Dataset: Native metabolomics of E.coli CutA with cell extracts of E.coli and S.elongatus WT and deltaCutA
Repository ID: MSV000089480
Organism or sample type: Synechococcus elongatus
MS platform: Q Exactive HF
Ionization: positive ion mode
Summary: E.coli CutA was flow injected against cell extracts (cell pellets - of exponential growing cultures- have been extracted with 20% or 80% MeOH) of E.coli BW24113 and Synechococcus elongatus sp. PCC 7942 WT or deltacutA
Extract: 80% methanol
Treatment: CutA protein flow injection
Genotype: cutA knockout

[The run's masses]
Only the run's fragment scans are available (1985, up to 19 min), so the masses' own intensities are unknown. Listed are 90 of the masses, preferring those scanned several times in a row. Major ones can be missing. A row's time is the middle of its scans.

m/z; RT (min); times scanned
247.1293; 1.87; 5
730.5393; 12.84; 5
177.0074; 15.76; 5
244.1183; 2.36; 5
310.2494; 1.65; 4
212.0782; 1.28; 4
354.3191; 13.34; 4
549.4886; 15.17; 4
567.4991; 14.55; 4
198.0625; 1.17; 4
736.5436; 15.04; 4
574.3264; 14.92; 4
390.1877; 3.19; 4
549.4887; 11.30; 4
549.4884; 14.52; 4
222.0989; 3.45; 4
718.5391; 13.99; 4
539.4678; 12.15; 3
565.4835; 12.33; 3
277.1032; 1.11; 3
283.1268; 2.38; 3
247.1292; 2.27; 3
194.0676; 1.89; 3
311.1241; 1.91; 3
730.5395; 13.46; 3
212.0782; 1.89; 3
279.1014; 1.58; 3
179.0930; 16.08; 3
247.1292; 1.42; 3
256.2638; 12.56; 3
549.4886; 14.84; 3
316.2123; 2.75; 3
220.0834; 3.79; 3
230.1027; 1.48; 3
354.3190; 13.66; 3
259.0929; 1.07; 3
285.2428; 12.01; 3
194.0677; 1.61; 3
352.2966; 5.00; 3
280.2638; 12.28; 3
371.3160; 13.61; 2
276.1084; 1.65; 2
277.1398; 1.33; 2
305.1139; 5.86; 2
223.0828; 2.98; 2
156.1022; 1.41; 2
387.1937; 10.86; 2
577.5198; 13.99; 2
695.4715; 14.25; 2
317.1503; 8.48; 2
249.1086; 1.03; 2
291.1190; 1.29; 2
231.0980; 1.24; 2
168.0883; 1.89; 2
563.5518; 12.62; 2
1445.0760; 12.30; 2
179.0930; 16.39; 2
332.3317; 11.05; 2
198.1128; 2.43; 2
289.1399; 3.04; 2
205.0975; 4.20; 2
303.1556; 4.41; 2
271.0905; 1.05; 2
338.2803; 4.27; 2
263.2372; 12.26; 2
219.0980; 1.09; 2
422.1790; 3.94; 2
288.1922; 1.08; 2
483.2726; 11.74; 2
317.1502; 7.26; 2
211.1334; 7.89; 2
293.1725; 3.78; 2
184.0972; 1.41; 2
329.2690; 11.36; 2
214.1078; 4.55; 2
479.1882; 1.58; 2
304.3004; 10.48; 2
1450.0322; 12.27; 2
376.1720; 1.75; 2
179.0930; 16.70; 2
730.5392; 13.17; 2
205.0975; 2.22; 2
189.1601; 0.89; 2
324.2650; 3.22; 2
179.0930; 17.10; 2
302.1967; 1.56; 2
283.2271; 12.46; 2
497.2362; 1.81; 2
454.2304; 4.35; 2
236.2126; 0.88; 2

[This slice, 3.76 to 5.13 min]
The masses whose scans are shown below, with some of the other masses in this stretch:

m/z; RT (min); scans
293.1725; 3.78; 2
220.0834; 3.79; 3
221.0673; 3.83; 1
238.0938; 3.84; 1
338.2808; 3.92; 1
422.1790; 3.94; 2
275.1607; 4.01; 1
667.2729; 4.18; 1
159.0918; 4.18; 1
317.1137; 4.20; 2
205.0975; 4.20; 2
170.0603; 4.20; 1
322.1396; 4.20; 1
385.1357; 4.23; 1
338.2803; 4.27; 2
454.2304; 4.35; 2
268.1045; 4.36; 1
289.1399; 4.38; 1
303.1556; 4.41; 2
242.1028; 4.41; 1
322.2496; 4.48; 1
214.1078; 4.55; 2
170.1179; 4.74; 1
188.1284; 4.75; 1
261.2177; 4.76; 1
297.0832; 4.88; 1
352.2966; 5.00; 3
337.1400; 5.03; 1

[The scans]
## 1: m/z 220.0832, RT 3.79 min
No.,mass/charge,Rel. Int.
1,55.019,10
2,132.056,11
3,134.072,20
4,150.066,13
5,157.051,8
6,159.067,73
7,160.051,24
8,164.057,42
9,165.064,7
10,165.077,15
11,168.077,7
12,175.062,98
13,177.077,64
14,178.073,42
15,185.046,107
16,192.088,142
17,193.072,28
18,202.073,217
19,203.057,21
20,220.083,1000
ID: Level 2: C9H9N5O2 | [M+H]+ | CCC(=O)c1cnc2[nH]c(N)nc(=O)c2n1.
Peak formulas, by exact mass: 132.056 C7H6N3+ loss of C2H4N2O2; 134.072 C7H8N3+ loss of C2H2N2O2; 150.066 C7H8N3O+ loss of C2H2N2O; 157.051 C8H5N4+ loss of CH5NO2; 159.067 C8H7N4+ loss of CH3NO2; 160.051 C8H6N3O+ loss of CH4N2O; 164.057 C6H6N5O+ (piece *c1cnc2[nH]c(N)nc(=O)c2n1); 165.077 C7H9N4O+ loss of C2HNO; 175.062 C8H7N4O+ loss of CH3NO; 177.077 C8H9N4O+ loss of HNCO; 178.073 C7H8N5O+ loss of C2H2O; 185.046 C9H5N4O+ loss of H2O + NH3; 192.088 C8H10N5O+ loss of CO; 193.072 C8H9N4O2+ loss of HCN; 202.073 C9H8N5O+ loss of H2O; 203.057 C9H7N4O2+ loss of NH3; 220.083 precursor

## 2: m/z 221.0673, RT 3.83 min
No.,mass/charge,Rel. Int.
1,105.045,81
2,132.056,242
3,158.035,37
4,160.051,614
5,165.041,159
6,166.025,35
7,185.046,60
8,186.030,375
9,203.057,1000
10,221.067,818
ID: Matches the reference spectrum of 6-propionylpteridine-2,4(1H,3H)-dione. Formula C9H8N4O3, ion [M+H]+, structure CCC(=O)c1cnc2[nH]c(=O)[nH]c(=O)c2n1.
Peak formulas, by exact mass: 105.045 C6H5N2+ loss of C3H4N2O3; 132.056 C7H6N3+ loss of C2H3NO3; 160.051 C8H6N3O+ loss of CH3NO2; 165.041 C6H5N4O2+ (piece *c1cnc2[nH]c(=O)[nH]c(=O)c2n1); 166.025 C6H4N3O3+ loss of C3H5N; 185.046 C9H5N4O+ loss of 2 H2O; 203.057 C9H7N4O2+ loss of H2O; 221.067 precursor

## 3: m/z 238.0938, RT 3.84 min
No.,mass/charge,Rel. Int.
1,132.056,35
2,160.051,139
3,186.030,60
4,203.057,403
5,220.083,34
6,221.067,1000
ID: Comes out with scan 2, and together they fit one molecule, C9H8N4O3, as [M+H]+ there and [M+NH4]+ here. The ion is then C9H12N5O3+.
Peak formulas, by exact mass: 160.051 C8H6N3O+ loss of CH6N2O2; 203.057 C9H7N4O2+ loss of H2O + NH3; 221.067 C9H9N4O3+ loss of NH3

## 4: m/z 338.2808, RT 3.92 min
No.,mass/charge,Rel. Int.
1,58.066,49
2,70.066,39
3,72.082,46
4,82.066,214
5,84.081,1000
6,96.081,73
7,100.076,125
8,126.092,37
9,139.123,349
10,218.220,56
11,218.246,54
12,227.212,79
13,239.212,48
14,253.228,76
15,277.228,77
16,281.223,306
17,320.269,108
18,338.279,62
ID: Likely formula C19H35N3O2 ([M+H]+, ion C19H36N3O2+). (p = 0.87).
Peak formulas, by exact mass: 58.066 C3H8N+; 72.082 C4H10N+; 82.066 C5H8N+; 84.081 C5H10N+; 96.081 C6H10N+; 100.076 C5H10NO+; 139.123 C8H15N2+ loss of C11H21NO2; 227.212 C13H27N2O+ loss of C6H9NO; 253.228 C15H29N2O+ loss of C4H7NO; 277.228 C17H29N2O+ loss of C2H7NO; 281.223 C16H29N2O2+ loss of C3H7N; 338.279 precursor

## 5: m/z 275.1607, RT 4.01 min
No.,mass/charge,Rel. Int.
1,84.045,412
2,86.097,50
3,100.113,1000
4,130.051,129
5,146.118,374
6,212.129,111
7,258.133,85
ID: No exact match. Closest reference: gamma-Glutamylleucine, CC(C)CC(NC(=O)CCC(N)C(=O)O)C(=O)O ([M+H]+ 261.1445), shifted by +14.0157 (+CH2). Likely C12H22N2O5, observed as [M+H]+. Most simply one more CH2 (methylated form or homolog), position undetermined.
Peak formulas, by exact mass: 84.045 C4H6NO+ loss of C8H17NO4; 86.097 C5H12N+ loss of C7H11NO5; 100.113 C6H14N+ loss of C6H9NO5; 130.051 C5H8NO3+ loss of C7H15NO2; 146.118 C7H16NO2+ loss of C5H7NO3; 212.129 C11H18NO3+ loss of CH5NO2

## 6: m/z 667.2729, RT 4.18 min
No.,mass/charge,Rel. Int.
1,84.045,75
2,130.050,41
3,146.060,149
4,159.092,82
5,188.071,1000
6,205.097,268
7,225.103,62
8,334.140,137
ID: Ion formula C32H39N6O10+; adduct and structure open. (p = 1.00). Likely class: Carboxylic acids and derivatives.
Peak formulas, by exact mass: 84.045 C4H6NO+; 130.050 C5H8NO3+; 146.060 C9H8NO+; 159.092 C10H11N2+; 188.071 C11H10NO2+; 205.097 C11H13N2O2+; 225.103 C14H13N2O+; 334.140 C16H20N3O5+

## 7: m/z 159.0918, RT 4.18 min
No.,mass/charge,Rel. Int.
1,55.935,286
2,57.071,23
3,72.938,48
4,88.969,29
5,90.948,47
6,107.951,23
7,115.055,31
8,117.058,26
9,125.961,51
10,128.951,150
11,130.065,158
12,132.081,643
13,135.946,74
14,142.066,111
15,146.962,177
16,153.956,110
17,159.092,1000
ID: Best ion formula, uncertain: C10H11N2+. (p = 0.87).
Peak formulas, by exact mass: 115.055 C9H7+ loss of CH4N2; 130.065 C9H8N+ loss of CH3N; 132.081 C9H10N+ loss of HCN; 142.066 C10H8N+ loss of NH3; 159.092 precursor
Possible structures for C10H12N2O [M+H-H2O]+ (probability): 2-amino-1-(1H-indol-3-yl)ethanol, NCC(O)c1c[nH]c2ccccc12: 0.13; other: 0.87

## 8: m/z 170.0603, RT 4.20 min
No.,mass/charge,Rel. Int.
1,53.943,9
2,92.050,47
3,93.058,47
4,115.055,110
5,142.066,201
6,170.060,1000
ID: Ion formula C11H8NO+; adduct and structure open. (p = 1.00).
Peak formulas, by exact mass: 115.055 C9H7+ loss of C2HNO; 142.066 C10H8N+ loss of CO; 170.060 precursor

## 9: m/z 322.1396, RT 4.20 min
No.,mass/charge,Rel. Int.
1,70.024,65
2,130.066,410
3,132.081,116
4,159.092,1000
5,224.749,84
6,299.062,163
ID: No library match. No formula scored well. Small ions: 159.092 C10H11N2+, 130.066 C9H8N+. Possible markers: 159.092 (tryptophan immonium), 130.066 (indole methylene).

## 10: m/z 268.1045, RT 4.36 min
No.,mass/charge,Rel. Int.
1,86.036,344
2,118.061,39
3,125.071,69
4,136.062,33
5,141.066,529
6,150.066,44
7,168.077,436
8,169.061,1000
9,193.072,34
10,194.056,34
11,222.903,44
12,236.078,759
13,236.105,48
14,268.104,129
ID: Likely formula C10H13N5O4 ([M+H]+, ion C10H14N5O4+). (p = 0.98).
Peak formulas, by exact mass: 125.071 C6H9N2O+ loss of C4H5N3O3; 141.066 C6H9N2O2+ loss of C4H5N3O2; 150.066 C7H8N3O+ loss of C3H6N2O3; 168.077 C7H10N3O2+ loss of C3H4N2O2; 169.061 C7H9N2O3+ loss of C3H5N3O; 236.078 C9H10N5O3+ loss of CH4O; 268.104 precursor

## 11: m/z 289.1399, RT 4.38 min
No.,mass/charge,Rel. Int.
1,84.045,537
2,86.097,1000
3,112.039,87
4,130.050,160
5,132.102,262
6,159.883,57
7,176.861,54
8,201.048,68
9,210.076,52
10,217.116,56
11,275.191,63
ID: Likely formula C12H20N2O6 ([M+H]+, ion C12H21N2O6+). (p = 0.97).
Peak formulas, by exact mass: 84.045 C4H6NO+; 86.097 C5H12N+; 112.039 C5H6NO2+ loss of C7H15NO4; 130.050 C5H8NO3+ loss of C7H13NO3; 132.102 C6H14NO2+ loss of C6H7NO4; 210.076 C10H12NO4+

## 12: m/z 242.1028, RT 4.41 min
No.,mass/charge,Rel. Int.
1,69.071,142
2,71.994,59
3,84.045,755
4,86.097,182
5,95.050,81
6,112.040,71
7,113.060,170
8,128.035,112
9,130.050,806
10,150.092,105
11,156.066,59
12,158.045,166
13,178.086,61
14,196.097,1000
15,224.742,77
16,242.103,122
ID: Ion formula C11H16NO5+; adduct and structure open. (p = 1.00).
Peak formulas, by exact mass: 69.071 C5H9+ loss of C6H7NO5; 84.045 C4H6NO+ loss of C7H10O4; 86.097 C5H12N+ loss of C6H4O5; 95.050 C6H7O+ loss of C5H9NO4; 112.040 C5H6NO2+ loss of C6H10O3; 113.060 C6H9O2+ loss of C5H7NO3; 128.035 C5H6NO3+ loss of C6H10O2; 130.050 C5H8NO3+ loss of C6H8O2; 150.092 C9H12NO+ loss of C2H4O4; 156.066 C7H10NO3+ loss of C4H6O2; 158.045 C6H8NO4+ loss of C5H8O; 178.086 C10H12NO2+ loss of CH2O2 + H2O; 196.097 C10H14NO3+ loss of CH2O2; 242.103 precursor

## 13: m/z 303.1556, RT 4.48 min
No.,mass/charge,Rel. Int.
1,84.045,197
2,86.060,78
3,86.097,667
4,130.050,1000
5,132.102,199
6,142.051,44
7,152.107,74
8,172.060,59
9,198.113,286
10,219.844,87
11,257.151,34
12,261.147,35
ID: Likely formula C13H22N2O6 ([M+H]+, ion C13H23N2O6+). (p = 1.00).
Peak formulas, by exact mass: 84.045 C4H6NO+; 86.060 C4H8NO+; 86.097 C5H12N+; 130.050 C5H8NO3+ loss of C8H15NO3; 132.102 C6H14NO2+ loss of C7H9NO4; 142.051 C6H8NO3+ loss of C7H15NO3; 152.107 C9H14NO+ loss of C4H9NO5; 172.060 C7H10NO4+ loss of C6H13NO2; 198.113 C10H16NO3+ loss of C3H7NO3
Possible structures for C13H22N2O6 [M+H]+ (probability): CC(=O)NC(CCC(=O)NC(CC(C)C)C(=O)O)C(=O)O (in silico): 0.19; other: 0.81

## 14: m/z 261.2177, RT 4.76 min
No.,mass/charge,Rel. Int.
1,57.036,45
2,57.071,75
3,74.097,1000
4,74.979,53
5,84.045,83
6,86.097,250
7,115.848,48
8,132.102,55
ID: Best ion formula, uncertain: C13H29N2O3+. (p = 0.85).
Peak formulas, by exact mass: 57.071 C4H9+; 74.097 C4H12N+ loss of C9H17NO3; 84.045 C4H6NO+; 86.097 C5H12N+ loss of C8H17NO3; 132.102 C6H14NO2+ loss of C7H15NO

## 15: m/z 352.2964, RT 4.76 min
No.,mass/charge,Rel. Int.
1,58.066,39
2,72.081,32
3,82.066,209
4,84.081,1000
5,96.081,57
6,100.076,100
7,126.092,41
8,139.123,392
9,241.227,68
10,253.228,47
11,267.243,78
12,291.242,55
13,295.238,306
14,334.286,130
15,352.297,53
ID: Ion formula C20H38N3O2+; adduct and structure open. (p = 0.99).
Peak formulas, by exact mass: 82.066 C5H8N+; 84.081 C5H10N+; 96.081 C6H10N+; 100.076 C5H10NO+; 126.092 C7H12NO+; 139.123 C8H15N2+; 253.228 C15H29N2O+ loss of C5H9NO; 295.238 C17H31N2O2+ loss of C3H7N; 334.286 C20H36N3O+ loss of H2O; 352.297 precursor

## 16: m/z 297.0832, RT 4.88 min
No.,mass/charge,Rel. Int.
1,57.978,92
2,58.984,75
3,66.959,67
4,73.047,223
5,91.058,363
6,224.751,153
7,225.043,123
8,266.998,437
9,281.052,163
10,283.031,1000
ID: Probably not a sample metabolite as such: iron adduct ion, FeC10H25O4S+. (p = 0.68)

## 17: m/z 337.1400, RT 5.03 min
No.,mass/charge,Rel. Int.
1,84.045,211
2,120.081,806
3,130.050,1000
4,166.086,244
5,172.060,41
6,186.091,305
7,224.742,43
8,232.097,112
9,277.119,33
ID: Likely formula C16H20N2O6 ([M+H]+, ion C16H21N2O6+). (p = 1.00). Likely class: Carboxylic acids and derivatives.
Peak formulas, by exact mass: 84.045 C4H6NO+; 120.081 C8H10N+; 130.050 C5H8NO3+; 166.086 C9H12NO2+ loss of C7H9NO4; 172.060 C7H10NO4+ loss of C9H11NO2; 186.091 C12H12NO+ loss of C4H9NO5; 232.097 C13H14NO3+ loss of C3H7NO3
Possible structures for C16H20N2O6 [M+H]+ (probability): CC(=O)NC(CCC(=O)NC(Cc1ccccc1)C(=O)O)C(=O)O (in silico): 0.19; other: 0.81

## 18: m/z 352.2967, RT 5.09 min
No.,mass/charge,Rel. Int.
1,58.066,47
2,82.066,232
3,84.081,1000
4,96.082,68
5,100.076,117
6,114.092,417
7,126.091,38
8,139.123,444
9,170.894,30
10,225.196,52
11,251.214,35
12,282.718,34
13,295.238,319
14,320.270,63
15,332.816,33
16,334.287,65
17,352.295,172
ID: Ion formula C20H38N3O2+; adduct and structure open. (p = 0.99).
Peak formulas, by exact mass: 58.066 C3H8N+; 82.066 C5H8N+; 84.081 C5H10N+; 96.082 C6H10N+; 100.076 C5H10NO+; 114.092 C6H12NO+; 139.123 C8H15N2+; 295.238 C17H31N2O2+ loss of C3H7N; 334.287 C20H36N3O+ loss of H2O; 352.295 precursor

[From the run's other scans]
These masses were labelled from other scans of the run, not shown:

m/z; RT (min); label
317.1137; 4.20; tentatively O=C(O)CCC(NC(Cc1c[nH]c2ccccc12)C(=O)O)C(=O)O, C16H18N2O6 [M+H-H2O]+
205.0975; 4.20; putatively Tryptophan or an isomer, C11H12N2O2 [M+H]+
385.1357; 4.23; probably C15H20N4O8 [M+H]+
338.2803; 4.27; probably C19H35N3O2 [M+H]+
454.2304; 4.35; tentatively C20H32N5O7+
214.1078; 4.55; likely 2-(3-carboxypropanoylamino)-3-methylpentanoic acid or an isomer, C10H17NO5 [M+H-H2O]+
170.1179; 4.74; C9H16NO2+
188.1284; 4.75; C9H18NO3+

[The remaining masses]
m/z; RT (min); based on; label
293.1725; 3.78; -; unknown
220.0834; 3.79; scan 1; putatively CCC(=O)c1cnc2[nH]c(N)nc(=O)c2n1, C9H9N5O2 [M+H]+
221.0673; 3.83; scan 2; putatively 6-propionylpteridine-2,4(1H,3H)-dione, C9H8N4O3 [M+H]+
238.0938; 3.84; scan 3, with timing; probably [M+NH4]+ of the molecule that gives 221.0673 (putatively 6-propionylpteridine-2,4(1H,3H)-dione)
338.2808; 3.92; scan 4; probably C19H35N3O2 [M+H]+
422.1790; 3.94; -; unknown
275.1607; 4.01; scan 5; probably C12H22N2O5 [M+H]+
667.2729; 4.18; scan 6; C32H39N6O10+
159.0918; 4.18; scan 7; tentatively C10H11N2+
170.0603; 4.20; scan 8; C11H8NO+
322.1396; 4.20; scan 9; unknown
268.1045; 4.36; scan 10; probably C10H13N5O4 [M+H]+
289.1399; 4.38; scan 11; probably C12H20N2O6 [M+H]+
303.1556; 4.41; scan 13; probably C13H22N2O6 [M+H]+
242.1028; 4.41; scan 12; C11H16NO5+
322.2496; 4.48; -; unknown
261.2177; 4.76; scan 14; tentatively C13H29N2O3+
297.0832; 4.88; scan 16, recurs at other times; probably an iron adduct ion (perhaps background, or a peak's tail)
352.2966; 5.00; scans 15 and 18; C20H38N3O2+
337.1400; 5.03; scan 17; probably C16H20N2O6 [M+H]+

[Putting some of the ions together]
- At 3.83 min, 2 masses probably come from one molecule, putatively 6-propionylpteridine-2,4(1H,3H)-dione (C9H8N4O3): 221.0673 [M+H]+ and 238.0938 [M+NH4]+.